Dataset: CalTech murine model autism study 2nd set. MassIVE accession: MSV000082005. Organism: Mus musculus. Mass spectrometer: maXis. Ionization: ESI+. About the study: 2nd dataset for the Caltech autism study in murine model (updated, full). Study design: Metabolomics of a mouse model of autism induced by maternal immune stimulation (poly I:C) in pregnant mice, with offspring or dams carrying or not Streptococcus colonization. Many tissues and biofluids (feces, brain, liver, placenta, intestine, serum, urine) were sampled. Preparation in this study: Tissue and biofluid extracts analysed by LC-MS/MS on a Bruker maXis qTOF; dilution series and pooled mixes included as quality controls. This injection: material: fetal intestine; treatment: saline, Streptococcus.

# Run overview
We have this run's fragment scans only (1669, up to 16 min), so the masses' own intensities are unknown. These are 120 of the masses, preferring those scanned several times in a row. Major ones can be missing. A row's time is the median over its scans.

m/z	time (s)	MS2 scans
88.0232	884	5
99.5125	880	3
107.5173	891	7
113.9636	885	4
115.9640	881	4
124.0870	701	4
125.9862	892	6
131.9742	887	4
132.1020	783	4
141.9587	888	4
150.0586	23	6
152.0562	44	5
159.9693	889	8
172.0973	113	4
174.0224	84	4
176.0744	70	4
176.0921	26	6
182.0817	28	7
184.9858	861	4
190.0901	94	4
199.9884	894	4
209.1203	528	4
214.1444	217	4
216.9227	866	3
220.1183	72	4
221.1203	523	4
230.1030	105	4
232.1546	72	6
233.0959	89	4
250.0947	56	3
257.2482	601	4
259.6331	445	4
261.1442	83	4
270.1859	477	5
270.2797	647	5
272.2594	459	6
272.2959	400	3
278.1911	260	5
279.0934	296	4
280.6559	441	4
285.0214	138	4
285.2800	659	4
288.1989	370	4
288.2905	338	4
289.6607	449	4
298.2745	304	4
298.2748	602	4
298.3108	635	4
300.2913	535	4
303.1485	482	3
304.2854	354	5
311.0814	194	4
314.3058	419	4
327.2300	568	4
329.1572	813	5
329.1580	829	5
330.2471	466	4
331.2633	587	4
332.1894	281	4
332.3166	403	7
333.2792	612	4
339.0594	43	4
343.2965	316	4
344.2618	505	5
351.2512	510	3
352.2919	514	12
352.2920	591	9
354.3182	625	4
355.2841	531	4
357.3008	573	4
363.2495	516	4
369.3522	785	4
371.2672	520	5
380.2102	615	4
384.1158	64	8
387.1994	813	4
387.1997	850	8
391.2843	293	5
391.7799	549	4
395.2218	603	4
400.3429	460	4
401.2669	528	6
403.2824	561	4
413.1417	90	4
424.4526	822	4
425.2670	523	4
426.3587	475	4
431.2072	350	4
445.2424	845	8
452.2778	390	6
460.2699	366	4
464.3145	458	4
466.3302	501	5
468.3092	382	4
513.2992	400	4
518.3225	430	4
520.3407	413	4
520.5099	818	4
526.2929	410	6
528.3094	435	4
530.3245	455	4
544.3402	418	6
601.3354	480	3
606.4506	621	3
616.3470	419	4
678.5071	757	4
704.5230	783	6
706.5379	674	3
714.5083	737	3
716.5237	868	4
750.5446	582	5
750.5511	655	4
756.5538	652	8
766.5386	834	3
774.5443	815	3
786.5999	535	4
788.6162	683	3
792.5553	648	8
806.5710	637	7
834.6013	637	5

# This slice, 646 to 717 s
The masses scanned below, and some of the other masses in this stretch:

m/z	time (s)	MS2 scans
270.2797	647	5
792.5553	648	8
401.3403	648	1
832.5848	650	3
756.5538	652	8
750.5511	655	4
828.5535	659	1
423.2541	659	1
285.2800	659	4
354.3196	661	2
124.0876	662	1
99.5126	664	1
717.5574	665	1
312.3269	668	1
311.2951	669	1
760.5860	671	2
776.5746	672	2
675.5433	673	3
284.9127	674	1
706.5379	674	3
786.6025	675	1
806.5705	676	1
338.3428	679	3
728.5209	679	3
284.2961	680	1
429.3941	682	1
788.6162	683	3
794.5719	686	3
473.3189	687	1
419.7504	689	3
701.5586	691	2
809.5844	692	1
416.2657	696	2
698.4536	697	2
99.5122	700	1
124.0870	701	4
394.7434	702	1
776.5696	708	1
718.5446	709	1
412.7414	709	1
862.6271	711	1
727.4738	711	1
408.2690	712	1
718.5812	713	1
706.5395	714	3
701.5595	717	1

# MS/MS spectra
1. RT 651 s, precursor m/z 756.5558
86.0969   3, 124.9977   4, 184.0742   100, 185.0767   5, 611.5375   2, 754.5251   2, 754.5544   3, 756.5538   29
phosphatidylcholine; PC 34:3; C42H78NO8P; [M+H]+.
Annotated peaks:
  m/z 184.0742 C5H15NO4P+
  m/z 756.5538 C42H79NO8P+ (precursor)

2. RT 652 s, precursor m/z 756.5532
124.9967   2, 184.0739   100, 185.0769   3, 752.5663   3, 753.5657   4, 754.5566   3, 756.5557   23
Lipid: PC 34:3 (C42H78NO8P, [M+H]+).
Annotated peaks:
  m/z 184.0739 C5H15NO4P+
  m/z 756.5557 C42H79NO8P+ (precursor)

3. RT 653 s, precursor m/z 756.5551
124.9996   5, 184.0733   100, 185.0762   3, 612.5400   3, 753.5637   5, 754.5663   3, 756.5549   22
phosphatidylcholine; PC 34:3; C42H78NO8P; [M+H]+.
Annotated peaks:
  m/z 124.9996 C2H6O4P+
  m/z 184.0733 C5H15NO4P+
  m/z 756.5549 C42H79NO8P+ (precursor)

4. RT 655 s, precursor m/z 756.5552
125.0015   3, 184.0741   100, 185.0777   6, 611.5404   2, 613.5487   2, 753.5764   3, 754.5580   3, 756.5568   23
phosphatidylcholine; PC 34:3; C42H78NO8P; [M+H]+.
Annotated peaks:
  m/z 184.0741 C5H15NO4P+
  m/z 756.5568 C42H79NO8P+ (precursor)

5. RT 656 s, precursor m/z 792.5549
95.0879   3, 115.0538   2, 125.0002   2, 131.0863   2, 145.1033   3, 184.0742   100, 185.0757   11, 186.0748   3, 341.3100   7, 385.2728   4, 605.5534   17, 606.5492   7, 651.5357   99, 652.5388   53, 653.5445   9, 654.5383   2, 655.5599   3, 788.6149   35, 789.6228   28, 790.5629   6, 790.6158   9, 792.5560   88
Composition C45H79NO8P+; not identified further.
Annotated peaks:
  m/z 184.0742 C5H15NO4P+
  m/z 651.5357 C43H71O4+
  m/z 792.5560 C45H79NO8P+ (precursor)

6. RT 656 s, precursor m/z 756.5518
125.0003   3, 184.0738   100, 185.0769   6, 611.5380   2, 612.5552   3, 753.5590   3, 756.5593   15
Lipid: PC 34:3 (C42H78NO8P, [M+H]+).
Annotated peaks:
  m/z 184.0738 C5H15NO4P+
  m/z 756.5593 C42H79NO8P+ (precursor)

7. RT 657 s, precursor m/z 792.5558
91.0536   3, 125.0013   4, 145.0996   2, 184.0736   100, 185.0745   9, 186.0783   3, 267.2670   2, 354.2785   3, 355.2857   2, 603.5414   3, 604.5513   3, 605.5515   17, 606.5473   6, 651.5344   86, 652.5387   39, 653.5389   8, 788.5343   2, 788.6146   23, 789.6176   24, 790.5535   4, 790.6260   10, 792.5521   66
Composition C45H79NO8P+; not identified further.
Annotated peaks:
  m/z 184.0736 C5H15NO4P+
  m/z 605.5515 C39H73O4+
  m/z 606.5473 C38H72NO4+
  m/z 651.5344 C43H71O4+
  m/z 792.5521 C45H79NO8P+ (precursor)

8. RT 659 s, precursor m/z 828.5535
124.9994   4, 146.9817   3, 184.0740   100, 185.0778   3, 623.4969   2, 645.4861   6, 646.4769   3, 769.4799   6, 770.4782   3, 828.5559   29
Tentative composition C46H80NNaO8P+.
Annotated peaks:
  m/z 769.4799 C43H71NaO8P+ loss of C3H9N
  m/z 828.5559 C46H80NNaO8P+ (precursor)

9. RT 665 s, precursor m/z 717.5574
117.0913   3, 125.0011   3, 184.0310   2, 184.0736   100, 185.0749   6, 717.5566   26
Tentative composition C39H78N2O7P+.
Annotated peaks:
  m/z 184.0736 C5H15NO4P+
  m/z 717.5566 C39H78N2O7P+ (precursor)

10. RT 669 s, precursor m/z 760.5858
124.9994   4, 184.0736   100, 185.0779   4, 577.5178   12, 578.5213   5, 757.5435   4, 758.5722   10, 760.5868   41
phosphatidylcholine; PC 34:1; C42H82NO8P; [M+H]+.
Annotated peaks:
  m/z 124.9994 C2H6O4P+
  m/z 184.0736 C5H15NO4P+
  m/z 577.5178 C37H69O4+
  m/z 760.5868 C42H83NO8P+ (precursor)

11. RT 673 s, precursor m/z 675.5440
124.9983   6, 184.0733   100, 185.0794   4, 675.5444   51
sphingomyelin; SM 32:1;O2; C37H75N2O6P; [M+H]+.
Annotated peaks:
  m/z 124.9983 C4HN2O3+
  m/z 184.0733 C5H15NO4P+
  m/z 675.5444 C37H76N2O6P+ (precursor)

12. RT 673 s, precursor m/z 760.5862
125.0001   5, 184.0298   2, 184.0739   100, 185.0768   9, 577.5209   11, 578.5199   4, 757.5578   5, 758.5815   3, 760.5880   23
PC 34:1, C42H82NO8P, [M+H]+; phosphatidylcholine by its class-specific fragments.
Annotated peaks:
  m/z 125.0001 C2H6O4P+
  m/z 184.0739 C5H15NO4P+
  m/z 577.5209 C37H69O4+
  m/z 760.5880 C42H83NO8P+ (precursor)

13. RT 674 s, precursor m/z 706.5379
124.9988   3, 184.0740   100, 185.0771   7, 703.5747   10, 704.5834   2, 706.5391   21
Level 3: PC 30:0 | C38H76NO8P | [M+H]+.
Annotated peaks:
  m/z 184.0740 C5H15NO4P+
  m/z 706.5391 C38H77NO8P+ (precursor)

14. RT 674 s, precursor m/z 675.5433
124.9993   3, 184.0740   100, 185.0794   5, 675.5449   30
[M+H]+ of SM 32:1;O2, C37H75N2O6P.
Annotated peaks:
  m/z 184.0740 C5H15NO4P+
  m/z 675.5449 C37H76N2O6P+ (precursor)

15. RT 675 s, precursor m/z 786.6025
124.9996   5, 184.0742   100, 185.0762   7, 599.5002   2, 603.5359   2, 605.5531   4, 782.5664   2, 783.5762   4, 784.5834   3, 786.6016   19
Fragments are those of a phosphatidylcholine. Mass fits PC 36:2, C44H84NO8P, as [M+H]+.
Annotated peaks:
  m/z 124.9996 C2H6O4P+
  m/z 184.0742 C5H15NO4P+
  m/z 786.6016 C44H85NO8P+ (precursor)

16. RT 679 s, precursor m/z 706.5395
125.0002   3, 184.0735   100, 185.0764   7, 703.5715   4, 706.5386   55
PC 30:0, C38H76NO8P, [M+H]+; phosphatidylcholine by its class-specific fragments.
Annotated peaks:
  m/z 184.0735 C5H15NO4P+
  m/z 706.5386 C38H77NO8P+ (precursor)

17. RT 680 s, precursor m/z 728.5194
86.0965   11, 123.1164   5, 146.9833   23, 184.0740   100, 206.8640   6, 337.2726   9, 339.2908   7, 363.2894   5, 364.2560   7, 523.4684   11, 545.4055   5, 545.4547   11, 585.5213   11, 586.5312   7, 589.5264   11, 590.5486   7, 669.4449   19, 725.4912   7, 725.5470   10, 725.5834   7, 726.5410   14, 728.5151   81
Appears at about the same time as scan 13, and the two masses fit one molecule, C38H76NO8P, as [M+H]+ there and [M+Na]+ here. Without that clue: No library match. Formula: undetermined. Mass differences fit C3H9N to 669.4449. Small ions: 123.1164 C9H15+, 86.0965 C5H12N+.

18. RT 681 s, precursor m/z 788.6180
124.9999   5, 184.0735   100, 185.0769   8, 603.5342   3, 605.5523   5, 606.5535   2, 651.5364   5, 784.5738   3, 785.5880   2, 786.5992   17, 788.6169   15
Level 3: PC 36:1 | C44H86NO8P | [M+H]+.
Annotated peaks:
  m/z 124.9999 C2H6O4P+
  m/z 184.0735 C5H15NO4P+
  m/z 605.5523 C39H73O4+
  m/z 651.5364 C43H71O4+
  m/z 788.6169 C44H87NO8P+ (precursor)

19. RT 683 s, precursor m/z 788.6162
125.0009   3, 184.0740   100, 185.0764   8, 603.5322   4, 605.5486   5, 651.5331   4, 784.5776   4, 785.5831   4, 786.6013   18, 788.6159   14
Fragments are those of a phosphatidylcholine. Mass fits PC 36:1, C44H86NO8P, as [M+H]+.
Annotated peaks:
  m/z 184.0740 C5H15NO4P+
  m/z 788.6159 C44H87NO8P+ (precursor)

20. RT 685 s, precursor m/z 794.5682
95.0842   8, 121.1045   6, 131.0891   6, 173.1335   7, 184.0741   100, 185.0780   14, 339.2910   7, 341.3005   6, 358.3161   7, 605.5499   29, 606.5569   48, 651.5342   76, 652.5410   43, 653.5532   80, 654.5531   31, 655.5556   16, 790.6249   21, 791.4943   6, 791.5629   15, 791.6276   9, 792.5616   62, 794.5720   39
Tentative composition C45H81NO8P+. This scan alone may not settle the call.
Annotated peaks:
  m/z 173.1335 C13H17+
  m/z 184.0741 C5H15NO4P+
  m/z 339.2910 C21H39O3+
  m/z 605.5499 C39H73O4+
  m/z 653.5532 C43H73O4+
  m/z 794.5720 C45H81NO8P+ (precursor)

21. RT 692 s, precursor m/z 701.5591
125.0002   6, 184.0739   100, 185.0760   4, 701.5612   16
C39H78N2O6P+; most likely C39H77N2O6P as [M+H]+. No structure assigned.
Annotated peaks:
  m/z 125.0002 C2H6O4P+
  m/z 184.0739 C5H15NO4P+
  m/z 701.5612 C39H78N2O6P+ (precursor)

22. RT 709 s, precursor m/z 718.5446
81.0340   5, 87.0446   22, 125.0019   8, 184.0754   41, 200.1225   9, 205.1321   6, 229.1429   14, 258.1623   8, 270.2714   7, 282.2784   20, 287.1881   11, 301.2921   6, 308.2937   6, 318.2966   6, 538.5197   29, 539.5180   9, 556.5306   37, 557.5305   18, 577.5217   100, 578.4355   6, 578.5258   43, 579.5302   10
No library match. Formula: undetermined. Small ions: 87.0446 C4H7O2+, 81.0340 C5H5O+.

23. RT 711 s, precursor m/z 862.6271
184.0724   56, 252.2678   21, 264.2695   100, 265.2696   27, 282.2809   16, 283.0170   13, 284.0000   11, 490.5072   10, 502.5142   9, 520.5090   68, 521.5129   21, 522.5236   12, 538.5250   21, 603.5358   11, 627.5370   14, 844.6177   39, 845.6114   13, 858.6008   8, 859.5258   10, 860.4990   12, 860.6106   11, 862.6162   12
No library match. Formula: undetermined. Mass differences fit H2O to 844.6177.

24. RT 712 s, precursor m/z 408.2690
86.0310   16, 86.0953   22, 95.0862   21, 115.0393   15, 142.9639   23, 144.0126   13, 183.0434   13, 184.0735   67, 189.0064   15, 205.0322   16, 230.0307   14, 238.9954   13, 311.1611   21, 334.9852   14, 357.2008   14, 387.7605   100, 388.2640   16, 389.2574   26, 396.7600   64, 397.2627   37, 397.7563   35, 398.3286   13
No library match. Formula: undetermined. Small ions: 115.0393 C5H7O3+, 95.0862 C7H11+.

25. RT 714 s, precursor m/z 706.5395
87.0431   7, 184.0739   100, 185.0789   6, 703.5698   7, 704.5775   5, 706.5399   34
Lipid: PC 30:0 (C38H76NO8P, [M+H]+).
Annotated peaks:
  m/z 184.0739 C5H15NO4P+
  m/z 706.5399 C38H77NO8P+ (precursor)

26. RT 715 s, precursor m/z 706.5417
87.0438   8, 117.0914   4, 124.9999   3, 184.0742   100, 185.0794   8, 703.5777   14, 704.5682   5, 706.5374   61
[M+H]+ of PC 30:0, C38H76NO8P (rule-based lipid annotation).
Annotated peaks:
  m/z 87.0438 C4H7O2+
  m/z 184.0742 C5H15NO4P+
  m/z 706.5374 C38H77NO8P+ (precursor)

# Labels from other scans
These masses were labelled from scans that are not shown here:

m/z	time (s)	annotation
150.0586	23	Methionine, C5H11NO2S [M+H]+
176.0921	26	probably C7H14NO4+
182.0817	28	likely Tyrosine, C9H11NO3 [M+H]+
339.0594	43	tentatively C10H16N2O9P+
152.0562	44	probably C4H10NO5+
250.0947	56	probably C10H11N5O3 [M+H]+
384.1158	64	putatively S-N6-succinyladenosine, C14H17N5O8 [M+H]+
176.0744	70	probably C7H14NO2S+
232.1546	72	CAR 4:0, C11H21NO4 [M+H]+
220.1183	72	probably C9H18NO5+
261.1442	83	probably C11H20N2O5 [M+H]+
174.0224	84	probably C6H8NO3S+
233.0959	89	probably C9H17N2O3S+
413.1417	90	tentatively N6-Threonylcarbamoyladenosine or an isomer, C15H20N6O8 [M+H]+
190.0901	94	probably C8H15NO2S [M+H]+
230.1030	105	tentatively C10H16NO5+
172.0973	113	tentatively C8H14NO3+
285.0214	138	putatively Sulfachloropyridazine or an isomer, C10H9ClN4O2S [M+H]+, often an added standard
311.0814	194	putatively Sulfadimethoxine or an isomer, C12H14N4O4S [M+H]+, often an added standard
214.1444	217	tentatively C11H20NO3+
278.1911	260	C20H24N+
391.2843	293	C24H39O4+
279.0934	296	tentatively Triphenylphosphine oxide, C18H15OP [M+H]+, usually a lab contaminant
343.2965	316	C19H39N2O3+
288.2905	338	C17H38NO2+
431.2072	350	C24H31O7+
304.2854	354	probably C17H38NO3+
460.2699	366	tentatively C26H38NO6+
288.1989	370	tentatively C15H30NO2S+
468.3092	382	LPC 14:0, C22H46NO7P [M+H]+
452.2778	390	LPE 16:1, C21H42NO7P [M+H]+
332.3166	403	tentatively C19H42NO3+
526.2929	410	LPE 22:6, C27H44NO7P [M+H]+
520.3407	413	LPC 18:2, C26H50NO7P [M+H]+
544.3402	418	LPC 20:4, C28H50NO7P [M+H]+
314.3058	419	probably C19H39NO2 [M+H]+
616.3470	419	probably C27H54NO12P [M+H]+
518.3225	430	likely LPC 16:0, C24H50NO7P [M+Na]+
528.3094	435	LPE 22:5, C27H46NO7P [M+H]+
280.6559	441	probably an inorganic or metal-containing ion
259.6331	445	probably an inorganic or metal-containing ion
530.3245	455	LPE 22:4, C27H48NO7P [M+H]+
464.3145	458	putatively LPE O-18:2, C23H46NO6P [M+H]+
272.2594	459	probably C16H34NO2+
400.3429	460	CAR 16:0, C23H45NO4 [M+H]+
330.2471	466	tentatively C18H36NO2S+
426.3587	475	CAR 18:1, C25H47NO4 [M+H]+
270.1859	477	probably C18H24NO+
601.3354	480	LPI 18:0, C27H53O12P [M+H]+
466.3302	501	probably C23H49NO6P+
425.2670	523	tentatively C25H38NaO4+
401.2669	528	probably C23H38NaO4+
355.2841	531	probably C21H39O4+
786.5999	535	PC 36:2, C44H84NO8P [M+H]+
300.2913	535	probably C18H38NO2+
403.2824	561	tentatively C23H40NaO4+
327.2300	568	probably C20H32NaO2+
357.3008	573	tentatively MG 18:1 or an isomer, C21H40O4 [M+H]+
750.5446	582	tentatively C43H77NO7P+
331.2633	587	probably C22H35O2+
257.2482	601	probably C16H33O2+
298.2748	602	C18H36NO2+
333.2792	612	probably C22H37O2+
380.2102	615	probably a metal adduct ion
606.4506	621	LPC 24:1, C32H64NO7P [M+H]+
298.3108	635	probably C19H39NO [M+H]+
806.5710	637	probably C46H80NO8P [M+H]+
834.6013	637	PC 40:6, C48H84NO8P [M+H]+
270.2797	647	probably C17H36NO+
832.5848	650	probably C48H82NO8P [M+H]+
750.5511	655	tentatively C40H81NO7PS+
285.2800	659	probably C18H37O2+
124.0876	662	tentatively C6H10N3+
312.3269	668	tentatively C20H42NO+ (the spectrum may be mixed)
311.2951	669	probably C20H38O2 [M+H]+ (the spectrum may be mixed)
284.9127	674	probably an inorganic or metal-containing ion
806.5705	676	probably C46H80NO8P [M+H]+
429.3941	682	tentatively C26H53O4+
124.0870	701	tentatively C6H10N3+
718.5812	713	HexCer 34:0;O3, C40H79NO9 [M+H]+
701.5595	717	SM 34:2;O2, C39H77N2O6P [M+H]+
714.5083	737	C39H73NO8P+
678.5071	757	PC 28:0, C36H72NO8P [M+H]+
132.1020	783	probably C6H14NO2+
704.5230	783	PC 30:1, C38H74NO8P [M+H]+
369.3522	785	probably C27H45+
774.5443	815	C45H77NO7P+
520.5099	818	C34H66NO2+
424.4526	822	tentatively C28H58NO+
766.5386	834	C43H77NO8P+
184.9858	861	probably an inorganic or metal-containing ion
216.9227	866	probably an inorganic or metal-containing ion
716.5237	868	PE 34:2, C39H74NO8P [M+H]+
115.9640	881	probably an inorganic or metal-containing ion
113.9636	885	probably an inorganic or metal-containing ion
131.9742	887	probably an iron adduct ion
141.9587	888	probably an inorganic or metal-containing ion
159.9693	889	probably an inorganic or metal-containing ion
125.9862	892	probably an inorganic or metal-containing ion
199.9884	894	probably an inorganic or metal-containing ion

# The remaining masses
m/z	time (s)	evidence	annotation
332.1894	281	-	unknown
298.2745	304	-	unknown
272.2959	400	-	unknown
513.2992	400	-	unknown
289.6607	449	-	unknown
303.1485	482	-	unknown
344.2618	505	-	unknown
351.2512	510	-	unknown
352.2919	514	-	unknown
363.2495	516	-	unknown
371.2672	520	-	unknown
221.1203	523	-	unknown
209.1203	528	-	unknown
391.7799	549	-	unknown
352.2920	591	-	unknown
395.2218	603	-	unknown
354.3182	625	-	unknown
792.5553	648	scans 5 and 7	C45H79NO8P+
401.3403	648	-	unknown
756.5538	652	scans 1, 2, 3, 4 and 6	PC 34:3, C42H78NO8P [M+H]+
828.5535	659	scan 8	tentatively C46H80NNaO8P+
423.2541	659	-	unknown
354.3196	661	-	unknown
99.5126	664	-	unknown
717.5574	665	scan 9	tentatively C39H78N2O7P+
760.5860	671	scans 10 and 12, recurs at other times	PC 34:1, C42H82NO8P [M+H]+ (perhaps background, or a peak's tail)
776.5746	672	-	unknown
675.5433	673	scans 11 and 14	SM 32:1;O2, C37H75N2O6P [M+H]+
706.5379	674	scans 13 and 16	PC 30:0, C38H76NO8P [M+H]+
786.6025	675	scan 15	PC 36:2, C44H84NO8P [M+H]+
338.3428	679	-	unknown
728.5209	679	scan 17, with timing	probably [M+Na]+ of the molecule that gives 706.5379 (PC 30:0)
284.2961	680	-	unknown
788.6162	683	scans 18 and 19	PC 36:1, C44H86NO8P [M+H]+
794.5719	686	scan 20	tentatively C45H81NO8P+
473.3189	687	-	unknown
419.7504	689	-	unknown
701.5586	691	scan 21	probably C39H77N2O6P [M+H]+
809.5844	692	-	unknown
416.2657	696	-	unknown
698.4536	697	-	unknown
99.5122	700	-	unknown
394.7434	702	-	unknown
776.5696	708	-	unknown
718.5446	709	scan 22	unknown
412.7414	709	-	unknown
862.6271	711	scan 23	unknown
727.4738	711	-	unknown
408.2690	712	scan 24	unknown
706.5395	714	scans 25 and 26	PC 30:0, C38H76NO8P [M+H]+
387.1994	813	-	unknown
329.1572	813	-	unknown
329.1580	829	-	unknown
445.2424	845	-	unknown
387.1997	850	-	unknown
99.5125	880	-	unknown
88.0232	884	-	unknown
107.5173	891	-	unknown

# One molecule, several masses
- At 674 s, 2 masses probably come from one molecule, PC 30:0 (C38H76NO8P): 706.5379 [M+H]+ and 728.5209 [M+Na]+.